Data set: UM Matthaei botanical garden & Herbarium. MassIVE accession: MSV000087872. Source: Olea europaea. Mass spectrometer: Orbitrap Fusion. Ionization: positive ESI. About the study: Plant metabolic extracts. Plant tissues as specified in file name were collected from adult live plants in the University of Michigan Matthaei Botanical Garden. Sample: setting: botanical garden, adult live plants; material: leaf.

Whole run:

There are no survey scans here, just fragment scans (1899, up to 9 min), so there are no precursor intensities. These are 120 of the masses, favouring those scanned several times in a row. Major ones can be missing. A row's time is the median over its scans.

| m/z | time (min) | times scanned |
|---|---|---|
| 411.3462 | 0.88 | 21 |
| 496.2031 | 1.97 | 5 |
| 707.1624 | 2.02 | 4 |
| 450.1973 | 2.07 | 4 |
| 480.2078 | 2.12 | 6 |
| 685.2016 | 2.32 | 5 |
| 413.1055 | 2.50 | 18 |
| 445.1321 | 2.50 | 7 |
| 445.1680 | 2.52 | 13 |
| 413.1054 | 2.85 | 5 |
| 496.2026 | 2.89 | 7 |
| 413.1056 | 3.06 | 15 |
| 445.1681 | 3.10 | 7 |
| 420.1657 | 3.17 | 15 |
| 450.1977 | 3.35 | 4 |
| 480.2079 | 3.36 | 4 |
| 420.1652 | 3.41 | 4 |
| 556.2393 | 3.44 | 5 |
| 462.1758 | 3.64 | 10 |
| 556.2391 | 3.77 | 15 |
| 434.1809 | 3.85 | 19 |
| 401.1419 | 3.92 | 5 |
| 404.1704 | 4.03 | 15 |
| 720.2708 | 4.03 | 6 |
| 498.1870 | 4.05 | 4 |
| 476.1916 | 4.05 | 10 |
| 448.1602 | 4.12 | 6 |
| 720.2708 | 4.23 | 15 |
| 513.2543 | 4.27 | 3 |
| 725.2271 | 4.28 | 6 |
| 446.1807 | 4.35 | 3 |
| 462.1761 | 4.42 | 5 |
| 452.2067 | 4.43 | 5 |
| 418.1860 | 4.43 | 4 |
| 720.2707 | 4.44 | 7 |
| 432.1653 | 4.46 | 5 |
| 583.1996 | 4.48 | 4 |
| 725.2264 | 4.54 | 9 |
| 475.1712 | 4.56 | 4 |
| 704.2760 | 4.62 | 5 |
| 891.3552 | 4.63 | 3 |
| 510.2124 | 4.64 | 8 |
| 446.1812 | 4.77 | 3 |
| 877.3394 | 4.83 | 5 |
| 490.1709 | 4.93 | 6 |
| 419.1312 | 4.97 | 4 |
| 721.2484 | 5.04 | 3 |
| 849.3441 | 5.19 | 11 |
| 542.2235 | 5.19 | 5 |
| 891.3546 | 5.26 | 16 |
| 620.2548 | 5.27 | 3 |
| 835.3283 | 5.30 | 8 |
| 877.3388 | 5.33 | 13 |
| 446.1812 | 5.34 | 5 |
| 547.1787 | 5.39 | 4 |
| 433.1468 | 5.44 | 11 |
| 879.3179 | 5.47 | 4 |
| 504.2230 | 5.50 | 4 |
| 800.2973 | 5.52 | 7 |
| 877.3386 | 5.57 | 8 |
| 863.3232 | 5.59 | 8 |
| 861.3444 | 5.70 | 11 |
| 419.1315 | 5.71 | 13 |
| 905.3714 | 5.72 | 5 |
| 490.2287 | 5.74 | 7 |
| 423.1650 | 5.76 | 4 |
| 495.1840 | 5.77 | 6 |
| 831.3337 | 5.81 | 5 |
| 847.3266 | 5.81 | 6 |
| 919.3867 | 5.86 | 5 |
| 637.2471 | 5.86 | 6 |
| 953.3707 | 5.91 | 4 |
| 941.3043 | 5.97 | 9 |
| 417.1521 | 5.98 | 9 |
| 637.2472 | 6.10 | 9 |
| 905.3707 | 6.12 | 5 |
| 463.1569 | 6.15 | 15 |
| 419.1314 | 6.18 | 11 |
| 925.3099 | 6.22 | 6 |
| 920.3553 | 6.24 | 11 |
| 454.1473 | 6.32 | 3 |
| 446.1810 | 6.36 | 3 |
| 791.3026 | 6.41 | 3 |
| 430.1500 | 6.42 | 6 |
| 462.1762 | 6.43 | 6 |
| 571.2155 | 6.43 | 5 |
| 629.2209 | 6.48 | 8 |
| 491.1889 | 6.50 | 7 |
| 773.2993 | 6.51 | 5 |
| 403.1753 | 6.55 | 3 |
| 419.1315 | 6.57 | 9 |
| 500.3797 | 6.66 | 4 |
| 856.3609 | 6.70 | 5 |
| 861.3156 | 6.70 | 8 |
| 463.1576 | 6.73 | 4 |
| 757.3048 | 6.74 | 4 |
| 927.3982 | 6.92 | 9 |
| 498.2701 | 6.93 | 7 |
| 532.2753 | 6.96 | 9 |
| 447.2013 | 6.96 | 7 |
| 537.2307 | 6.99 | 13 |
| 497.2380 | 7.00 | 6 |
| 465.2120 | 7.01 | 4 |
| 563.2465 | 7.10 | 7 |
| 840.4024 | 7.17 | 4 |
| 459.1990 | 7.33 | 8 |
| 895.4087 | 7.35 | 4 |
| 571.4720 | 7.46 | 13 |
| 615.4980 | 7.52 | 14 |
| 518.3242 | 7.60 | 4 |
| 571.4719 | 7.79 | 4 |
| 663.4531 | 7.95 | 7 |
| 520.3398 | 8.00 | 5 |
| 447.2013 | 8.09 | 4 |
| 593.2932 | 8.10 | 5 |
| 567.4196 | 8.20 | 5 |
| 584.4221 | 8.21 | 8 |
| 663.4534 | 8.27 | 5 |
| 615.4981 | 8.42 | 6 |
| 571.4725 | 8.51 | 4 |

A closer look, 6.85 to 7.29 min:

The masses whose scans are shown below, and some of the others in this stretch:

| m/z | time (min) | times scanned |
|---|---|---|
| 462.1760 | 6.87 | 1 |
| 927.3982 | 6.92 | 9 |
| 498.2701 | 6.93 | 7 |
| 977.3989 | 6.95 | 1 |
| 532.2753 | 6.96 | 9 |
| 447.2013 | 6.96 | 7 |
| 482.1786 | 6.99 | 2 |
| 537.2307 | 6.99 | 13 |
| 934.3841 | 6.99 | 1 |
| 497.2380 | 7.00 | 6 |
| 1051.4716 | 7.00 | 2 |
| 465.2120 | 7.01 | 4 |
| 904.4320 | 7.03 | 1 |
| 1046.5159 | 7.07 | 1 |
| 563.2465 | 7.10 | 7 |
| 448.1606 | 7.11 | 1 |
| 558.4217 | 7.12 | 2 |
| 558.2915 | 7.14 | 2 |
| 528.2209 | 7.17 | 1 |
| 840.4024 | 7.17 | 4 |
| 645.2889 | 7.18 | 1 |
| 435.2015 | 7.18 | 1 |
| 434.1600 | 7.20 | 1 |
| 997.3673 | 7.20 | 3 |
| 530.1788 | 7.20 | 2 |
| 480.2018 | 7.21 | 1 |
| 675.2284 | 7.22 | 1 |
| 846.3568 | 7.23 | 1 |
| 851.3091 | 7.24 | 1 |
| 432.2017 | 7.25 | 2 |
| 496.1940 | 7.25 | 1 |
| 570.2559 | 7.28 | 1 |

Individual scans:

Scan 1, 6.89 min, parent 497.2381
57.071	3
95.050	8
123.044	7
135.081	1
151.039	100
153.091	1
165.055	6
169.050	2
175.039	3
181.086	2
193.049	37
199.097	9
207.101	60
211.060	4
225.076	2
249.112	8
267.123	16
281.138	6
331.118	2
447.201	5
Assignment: Ion formula probably C25H37O10+. Another ion of the same compound would help confirm this. (p = 0.62).
Peak formulas, by exact mass:
m/z 95.050 C6H7O+
m/z 123.044 C7H7O2+
m/z 151.039 C8H7O3+
m/z 165.055 C9H9O3+
m/z 193.049 C10H9O4+
m/z 199.097 C10H15O4+
m/z 207.101 C12H15O3+
m/z 249.112 C14H17O4+
m/z 267.123 C14H19O5+
m/z 281.138 C15H21O5+
m/z 447.201 C24H31O8+

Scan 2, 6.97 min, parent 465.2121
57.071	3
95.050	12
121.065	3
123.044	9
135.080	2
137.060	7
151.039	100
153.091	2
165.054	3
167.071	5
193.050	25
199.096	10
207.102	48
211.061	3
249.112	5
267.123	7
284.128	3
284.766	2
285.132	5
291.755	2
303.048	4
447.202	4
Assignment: Composition C24H33O9+; not identified further. (p = 0.98).
Peak formulas, by exact mass:
m/z 95.050 C6H7O+
m/z 123.044 C7H7O2+
m/z 151.039 C8H7O3+
m/z 167.071 C9H11O3+
m/z 193.050 C10H9O4+
m/z 199.096 C10H15O4+
m/z 207.102 C12H15O3+
m/z 249.112 C14H17O4+
m/z 267.123 C14H19O5+

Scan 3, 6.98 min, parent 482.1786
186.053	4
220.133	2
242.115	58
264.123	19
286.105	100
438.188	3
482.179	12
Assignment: Ion C24H29NNaO8+, likely [M+Na]+ of C24H29NO8; structure open. (p = 0.93).
Peak formulas, by exact mass:
m/z 186.053 C9H9NNaO2+
m/z 242.115 C13H17NNaO2+
m/z 264.123 C14H18NO4+
m/z 286.105 C14H17NNaO4+
m/z 482.179 C24H29NNaO8+ precursor

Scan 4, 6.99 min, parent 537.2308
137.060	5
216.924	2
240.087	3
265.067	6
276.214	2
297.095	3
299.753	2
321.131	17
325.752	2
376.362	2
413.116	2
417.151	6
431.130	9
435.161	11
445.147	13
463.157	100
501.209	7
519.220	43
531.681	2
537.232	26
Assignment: Ion C25H38NaO11+, likely [M+Na]+ of C25H38O11; structure open. (p = 0.81).
Peak formulas, by exact mass:
m/z 265.067 C11H14NaO6+
m/z 321.131 C15H22NaO6+
m/z 417.151 C20H26NaO8+
m/z 435.161 C20H28NaO9+
m/z 463.157 C21H28NaO10+ (loss of C4H10O)
m/z 519.220 C25H36NaO10+ (loss of H2O)
m/z 537.232 C25H38NaO11+ precursor

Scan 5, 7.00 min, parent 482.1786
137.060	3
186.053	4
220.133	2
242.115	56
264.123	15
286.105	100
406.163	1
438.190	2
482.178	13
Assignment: Ion C24H29NNaO8+, likely [M+Na]+ of C24H29NO8; structure open. (p = 0.93).
Peak formulas, by exact mass:
m/z 242.115 C13H17NNaO2+
m/z 264.123 C14H18NO4+
m/z 286.105 C14H17NNaO4+
m/z 482.178 C24H29NNaO8+ precursor

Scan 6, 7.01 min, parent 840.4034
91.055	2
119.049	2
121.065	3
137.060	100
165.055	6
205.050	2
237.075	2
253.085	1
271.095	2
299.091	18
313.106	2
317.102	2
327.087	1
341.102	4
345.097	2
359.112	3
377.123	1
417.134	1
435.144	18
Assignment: Ion C41H62NO17+, likely [M+NH4]+ of C41H58O17; structure open. A better scan would help confirm this. (p = 0.81).
Peak formulas, by exact mass:
m/z 165.055 C9H9O3+
m/z 299.091 C17H15O5+
m/z 435.144 C25H23O7+

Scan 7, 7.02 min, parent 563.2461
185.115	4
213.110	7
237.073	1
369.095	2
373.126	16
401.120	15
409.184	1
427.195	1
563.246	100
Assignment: Ion C27H40NaO11+, likely [M+Na]+ of C27H40O11; structure open. (p = 0.82).
Peak formulas, by exact mass:
m/z 185.115 C8H18NaO3+
m/z 213.110 C9H18NaO4+
m/z 237.073 C10H14NaO5+
m/z 373.126 C18H22NaO7+
m/z 401.120 C19H22NaO8+
m/z 563.246 C27H40NaO11+ precursor

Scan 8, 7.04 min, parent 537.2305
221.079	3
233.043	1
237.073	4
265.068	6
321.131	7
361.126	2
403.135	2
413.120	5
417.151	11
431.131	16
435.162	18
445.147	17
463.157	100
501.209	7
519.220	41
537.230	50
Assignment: Ion C25H38NaO11+, likely [M+Na]+ of C25H38O11; structure open. (p = 0.81).
Peak formulas, by exact mass:
m/z 265.068 C11H14NaO6+
m/z 321.131 C15H22NaO6+
m/z 417.151 C20H26NaO8+
m/z 435.162 C20H28NaO9+
m/z 463.157 C21H28NaO10+ (loss of C4H10O)
m/z 519.220 C25H36NaO10+ (loss of H2O)
m/z 537.230 C25H38NaO11+ precursor

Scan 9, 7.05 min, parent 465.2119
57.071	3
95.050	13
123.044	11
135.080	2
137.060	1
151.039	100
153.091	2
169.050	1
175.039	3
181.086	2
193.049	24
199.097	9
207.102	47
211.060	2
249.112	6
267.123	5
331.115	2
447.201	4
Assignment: Composition C24H33O9+; not identified further. (p = 0.98). Class: Prenol lipids.
Peak formulas, by exact mass:
m/z 95.050 C6H7O+
m/z 123.044 C7H7O2+
m/z 151.039 C8H7O3+
m/z 193.049 C10H9O4+
m/z 199.097 C10H15O4+
m/z 207.102 C12H15O3+
m/z 249.112 C14H17O4+
m/z 267.123 C14H19O5+
m/z 447.201 C24H31O8+ (loss of H2O)

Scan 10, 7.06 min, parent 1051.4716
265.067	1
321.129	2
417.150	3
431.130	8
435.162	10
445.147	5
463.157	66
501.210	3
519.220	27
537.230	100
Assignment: Elutes with scan 4, and together they fit one molecule, C25H38O11, as [M+Na]+ there and [2M+Na]+ here. So this ion is probably C50H76NaO22+.
Peak formulas, by exact mass:
m/z 431.130 C20H24NaO9+
m/z 435.162 C20H28NaO9+
m/z 445.147 C21H26NaO9+
m/z 463.157 C21H28NaO10+
m/z 519.220 C25H36NaO10+

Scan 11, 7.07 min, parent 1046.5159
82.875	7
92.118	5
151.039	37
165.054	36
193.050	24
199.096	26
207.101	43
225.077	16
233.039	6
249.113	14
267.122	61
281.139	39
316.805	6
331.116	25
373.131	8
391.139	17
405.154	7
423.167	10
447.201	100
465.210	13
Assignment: Ion C50H80NO22+, likely [2M+NH4]+ of C25H38O11; structure open. (p = 0.90). Class: Prenol lipids. Another ion of the same compound would help confirm this.
Peak formulas, by exact mass:
m/z 151.039 C8H7O3+
m/z 165.054 C9H9O3+
m/z 193.050 C10H9O4+
m/z 199.096 C10H15O4+
m/z 207.101 C12H15O3+
m/z 225.077 C11H13O5+
m/z 249.113 C14H17O4+
m/z 267.122 C14H19O5+
m/z 281.139 C15H21O5+
m/z 391.139 C20H23O8+
m/z 405.154 C21H25O8+
m/z 447.201 C24H31O8+

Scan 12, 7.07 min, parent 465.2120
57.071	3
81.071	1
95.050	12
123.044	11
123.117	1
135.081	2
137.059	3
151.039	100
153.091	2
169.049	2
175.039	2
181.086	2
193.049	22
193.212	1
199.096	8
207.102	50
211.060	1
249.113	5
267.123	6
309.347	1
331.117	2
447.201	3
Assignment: Composition C24H33O9+; not identified further. (p = 0.98). Class: Prenol lipids.
Peak formulas, by exact mass:
m/z 95.050 C6H7O+
m/z 123.044 C7H7O2+
m/z 151.039 C8H7O3+
m/z 193.049 C10H9O4+
m/z 199.096 C10H15O4+
m/z 207.102 C12H15O3+
m/z 249.113 C14H17O4+
m/z 267.123 C14H19O5+

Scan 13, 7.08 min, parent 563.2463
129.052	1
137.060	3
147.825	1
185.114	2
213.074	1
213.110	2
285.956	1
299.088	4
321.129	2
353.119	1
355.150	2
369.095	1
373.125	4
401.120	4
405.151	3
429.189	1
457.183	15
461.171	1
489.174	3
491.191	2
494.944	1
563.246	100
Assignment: Ion C27H40NaO11+, likely [M+Na]+ of C27H40O11; structure open. (p = 0.92).
Peak formulas, by exact mass:
m/z 129.052 C4H10NaO3+
m/z 185.114 C8H18NaO3+
m/z 213.074 C8H14NaO5+
m/z 213.110 C9H18NaO4+
m/z 299.088 C15H16NaO5+
m/z 373.125 C18H22NaO7+
m/z 401.120 C19H22NaO8+
m/z 429.189 C22H30NaO7+
m/z 457.183 C23H30NaO8+
m/z 489.174 C23H30NaO10+ (loss of C4H10O)
m/z 563.246 C27H40NaO11+ precursor

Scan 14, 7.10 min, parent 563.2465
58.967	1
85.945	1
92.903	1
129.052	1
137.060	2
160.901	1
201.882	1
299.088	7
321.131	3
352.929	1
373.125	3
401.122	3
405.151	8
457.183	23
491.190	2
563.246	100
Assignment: Ion C27H40NaO11+, likely [M+Na]+ of C27H40O11; structure open. (p = 0.96).
Peak formulas, by exact mass:
m/z 129.052 C4H10NaO3+
m/z 299.088 C15H16NaO5+
m/z 321.131 C15H22NaO6+
m/z 373.125 C18H22NaO7+
m/z 405.151 C19H26NaO8+
m/z 457.183 C23H30NaO8+
m/z 563.246 C27H40NaO11+ precursor

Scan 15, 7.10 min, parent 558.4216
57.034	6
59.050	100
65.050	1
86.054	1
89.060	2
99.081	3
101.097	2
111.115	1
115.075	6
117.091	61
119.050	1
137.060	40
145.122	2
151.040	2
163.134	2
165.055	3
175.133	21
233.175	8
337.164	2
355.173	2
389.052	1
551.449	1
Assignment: C27H56O10, seen as [M+NH4]+; assigned to PPG (9), CC(O)COC(C)COC(C)COC(C)COC(C)COC(C)COC(C)COC(C)COC(C)CO. (p = 0.94). Class: Organooxygen compounds.
Peak formulas, by exact mass:
m/z 57.034 C3H5O+
m/z 59.050 C3H7O+
m/z 115.075 C6H11O2+
m/z 117.091 C6H13O2+
m/z 175.133 C9H19O3+
m/z 233.175 C12H25O4+
Structure candidates for C27H56O10 [M+NH4]+, most likely first:
94% PPG (9), CC(O)COC(C)COC(C)COC(C)COC(C)COC(C)COC(C)COC(C)COC(C)CO
6% other

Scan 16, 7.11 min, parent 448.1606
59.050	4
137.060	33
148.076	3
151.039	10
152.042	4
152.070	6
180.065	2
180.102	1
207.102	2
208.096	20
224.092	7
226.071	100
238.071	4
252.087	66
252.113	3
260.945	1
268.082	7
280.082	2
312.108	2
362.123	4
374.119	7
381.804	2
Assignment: Small ions: 152.070 C8H10NO2+. No confident formula. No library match.

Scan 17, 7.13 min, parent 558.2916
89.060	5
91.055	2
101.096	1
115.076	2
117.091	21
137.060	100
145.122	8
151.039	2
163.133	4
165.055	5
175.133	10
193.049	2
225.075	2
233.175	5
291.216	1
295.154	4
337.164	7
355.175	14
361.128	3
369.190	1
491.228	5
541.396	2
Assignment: Appears at about the same time as scan 7, and the two masses fit one molecule, C27H40O11, as [M+Na]+ there and [M+NH4]+ here. The ion is then C27H44NO11+.
Peak formulas, by exact mass:
m/z 89.060 C4H9O2+
m/z 117.091 C6H13O2+
m/z 145.122 C8H17O2+
m/z 163.133 C8H19O3+
m/z 165.055 C9H9O3+
m/z 175.133 C9H19O3+
m/z 233.175 C12H25O4+
m/z 337.164 C18H25O6+
m/z 355.175 C18H27O7+
m/z 491.228 C26H35O9+

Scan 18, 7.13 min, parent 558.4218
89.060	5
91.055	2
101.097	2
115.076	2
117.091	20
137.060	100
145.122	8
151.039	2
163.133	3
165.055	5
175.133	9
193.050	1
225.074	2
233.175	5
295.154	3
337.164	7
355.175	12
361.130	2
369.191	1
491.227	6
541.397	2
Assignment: C27H56O10, seen as [M+NH4]+; assigned to PPG (9), CC(O)COC(C)COC(C)COC(C)COC(C)COC(C)COC(C)COC(C)COC(C)CO. A better scan would help confirm this. (p = 0.91).
Peak formulas, by exact mass:
m/z 89.060 C4H9O2+ (piece *COC(C)CO)
m/z 117.091 C6H13O2+
m/z 145.122 C8H17O2+
m/z 165.055 C9H9O3+
m/z 175.133 C9H19O3+
m/z 233.175 C12H25O4+
Structure candidates for C27H56O10 [M+NH4]+, most likely first:
91% PPG (9), CC(O)COC(C)COC(C)COC(C)COC(C)COC(C)COC(C)COC(C)COC(C)CO
9% other

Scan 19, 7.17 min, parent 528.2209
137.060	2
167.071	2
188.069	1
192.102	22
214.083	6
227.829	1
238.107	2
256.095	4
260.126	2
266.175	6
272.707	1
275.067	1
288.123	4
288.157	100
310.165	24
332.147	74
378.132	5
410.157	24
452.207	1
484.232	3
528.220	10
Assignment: Ranked ion formulas (unconfirmed): C26H35NNaO9+, score 0.10. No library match.

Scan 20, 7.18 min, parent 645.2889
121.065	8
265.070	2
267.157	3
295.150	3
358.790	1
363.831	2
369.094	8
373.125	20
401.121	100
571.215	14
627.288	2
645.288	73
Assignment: Ion formula probably C32H46NaO12+. Another ion of the same compound would help confirm this. (p = 0.86).
Peak formulas, by exact mass:
m/z 121.065 C8H9O+
m/z 369.094 C18H18NaO7+
m/z 373.125 C18H22NaO7+
m/z 401.121 C19H22NaO8+
m/z 571.215 C28H36NaO11+ (loss of C4H10O)
m/z 645.288 C32H46NaO12+ precursor

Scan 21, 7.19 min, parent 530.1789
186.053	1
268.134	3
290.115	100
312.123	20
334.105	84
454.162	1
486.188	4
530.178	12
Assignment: Ion formula probably C25H33KNO9+. Another ion of the same compound would help confirm this. (p = 0.68).
Peak formulas, by exact mass:
m/z 290.115 C14H21KNO3+
m/z 312.123 C18H18NO4+
m/z 334.105 C15H21KNO5+
m/z 486.188 C24H33KNO7+ (loss of CO2)
m/z 530.178 C25H33KNO9+ precursor

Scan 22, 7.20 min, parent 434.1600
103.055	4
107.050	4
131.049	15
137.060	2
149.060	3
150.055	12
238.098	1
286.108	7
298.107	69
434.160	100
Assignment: Ion formula probably C25H24NO6+. (p = 0.65).
Peak formulas, by exact mass:
m/z 103.055 C8H7+
m/z 107.050 C7H7O+
m/z 131.049 C9H7O+
m/z 149.060 C9H9O2+
m/z 150.055 C8H8NO2+
m/z 286.108 C16H16NO4+
m/z 298.107 C17H16NO4+
m/z 434.160 C25H24NO6+ precursor

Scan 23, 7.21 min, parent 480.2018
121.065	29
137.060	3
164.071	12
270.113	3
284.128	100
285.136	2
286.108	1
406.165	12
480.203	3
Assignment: Formula C27H29NO7 ([M+H]+), rings plus double bonds: 14. No structure assigned.
Peak formulas, by exact mass:
m/z 121.065 C8H9O+
m/z 164.071 C9H10NO2+
m/z 284.128 C17H18NO3+
m/z 406.165 C24H24NO5+ (loss of C3H6O2)
m/z 480.203 C27H30NO7+ precursor

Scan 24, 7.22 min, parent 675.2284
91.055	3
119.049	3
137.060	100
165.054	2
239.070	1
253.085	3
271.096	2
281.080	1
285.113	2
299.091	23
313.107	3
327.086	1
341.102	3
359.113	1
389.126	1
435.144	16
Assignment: Ion formula probably C33H39O15+. (p = 0.70).
Peak formulas, by exact mass:
m/z 299.091 C17H15O5+
m/z 435.144 C25H23O7+

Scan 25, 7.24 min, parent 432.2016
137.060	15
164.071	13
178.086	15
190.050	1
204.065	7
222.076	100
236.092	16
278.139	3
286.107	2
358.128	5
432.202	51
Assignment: Composition C23H30NO7+; not identified further. (p = 0.94).
Peak formulas, by exact mass:
m/z 164.071 C9H10NO2+
m/z 178.086 C10H12NO2+
m/z 204.065 C11H10NO3+
m/z 222.076 C11H12NO4+
m/z 236.092 C12H14NO4+
m/z 358.128 C19H20NO6+ (loss of C4H10O)
m/z 432.202 C23H30NO7+ precursor

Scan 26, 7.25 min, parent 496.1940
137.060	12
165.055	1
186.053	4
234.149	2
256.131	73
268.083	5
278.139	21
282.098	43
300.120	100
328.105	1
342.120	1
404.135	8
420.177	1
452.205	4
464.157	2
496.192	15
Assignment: No confident formula. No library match.

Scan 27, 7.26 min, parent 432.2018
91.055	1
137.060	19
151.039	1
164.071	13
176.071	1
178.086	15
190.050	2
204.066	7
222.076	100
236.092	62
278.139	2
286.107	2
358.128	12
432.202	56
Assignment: Composition C23H30NO7+; not identified further. (p = 0.94).
Peak formulas, by exact mass:
m/z 164.071 C9H10NO2+
m/z 178.086 C10H12NO2+
m/z 204.066 C11H10NO3+
m/z 222.076 C11H12NO4+
m/z 236.092 C12H14NO4+
m/z 358.128 C19H20NO6+ (loss of C4H10O)
m/z 432.202 C23H30NO7+ precursor

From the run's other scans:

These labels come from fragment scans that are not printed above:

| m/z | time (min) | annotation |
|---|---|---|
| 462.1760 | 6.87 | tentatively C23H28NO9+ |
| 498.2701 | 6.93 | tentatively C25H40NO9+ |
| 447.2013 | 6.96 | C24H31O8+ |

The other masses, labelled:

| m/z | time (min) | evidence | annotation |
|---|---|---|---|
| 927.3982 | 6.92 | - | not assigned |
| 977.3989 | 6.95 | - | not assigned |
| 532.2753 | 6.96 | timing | probably [M+NH4]+ of the molecule that gives 537.2307 (C25H38O11) |
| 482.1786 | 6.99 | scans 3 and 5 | probably C24H29NO8 [M+Na]+ |
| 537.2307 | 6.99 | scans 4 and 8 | probably C25H38O11 [M+Na]+ |
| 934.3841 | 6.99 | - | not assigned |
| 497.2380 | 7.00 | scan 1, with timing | probably [M+H-H2O]+ of the molecule that gives 1046.5159 (C25H38O11) |
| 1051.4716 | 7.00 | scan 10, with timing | probably [2M+Na]+ of the molecule that gives 537.2307 (C25H38O11) |
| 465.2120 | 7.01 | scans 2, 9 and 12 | C24H33O9+ |
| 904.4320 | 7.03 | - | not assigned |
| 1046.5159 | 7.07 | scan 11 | probably C25H38O11 [2M+NH4]+ |
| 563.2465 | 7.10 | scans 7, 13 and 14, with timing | probably [M+Na]+ of the molecule that gives 558.2915 (C27H40O11) |
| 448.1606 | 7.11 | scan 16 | not assigned |
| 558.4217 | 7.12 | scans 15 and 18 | PPG (9), C27H56O10 [M+NH4]+, usually a lab contaminant |
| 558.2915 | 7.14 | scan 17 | probably C27H40O11 [M+NH4]+ |
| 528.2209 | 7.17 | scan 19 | not assigned |
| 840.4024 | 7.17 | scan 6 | probably C41H58O17 [M+NH4]+ |
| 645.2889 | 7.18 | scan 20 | tentatively C32H46NaO12+ |
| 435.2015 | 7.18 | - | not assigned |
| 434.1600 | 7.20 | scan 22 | tentatively C25H24NO6+ |
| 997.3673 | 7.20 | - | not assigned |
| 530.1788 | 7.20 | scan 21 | tentatively C25H33KNO9+ |
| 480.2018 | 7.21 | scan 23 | probably C27H29NO7 [M+H]+ |
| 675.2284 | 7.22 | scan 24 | tentatively C33H39O15+ |
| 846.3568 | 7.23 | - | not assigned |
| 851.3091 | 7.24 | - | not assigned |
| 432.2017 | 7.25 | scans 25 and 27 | C23H30NO7+ |
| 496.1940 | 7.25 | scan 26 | not assigned |
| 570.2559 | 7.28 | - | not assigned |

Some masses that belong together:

- At 6.99 min, 3 masses probably come from one molecule, C25H38O11: 537.2307 [M+Na]+, 532.2753 [M+NH4]+ and 1051.4716 [2M+Na]+.
- At 7.07 min, 2 masses probably come from one molecule, C25H38O11: 1046.5159 [2M+NH4]+ and 497.2380 [M+H-H2O]+.
- At 7.14 min, 2 masses probably come from one molecule, C27H40O11: 558.2915 [M+NH4]+ and 563.2465 [M+Na]+.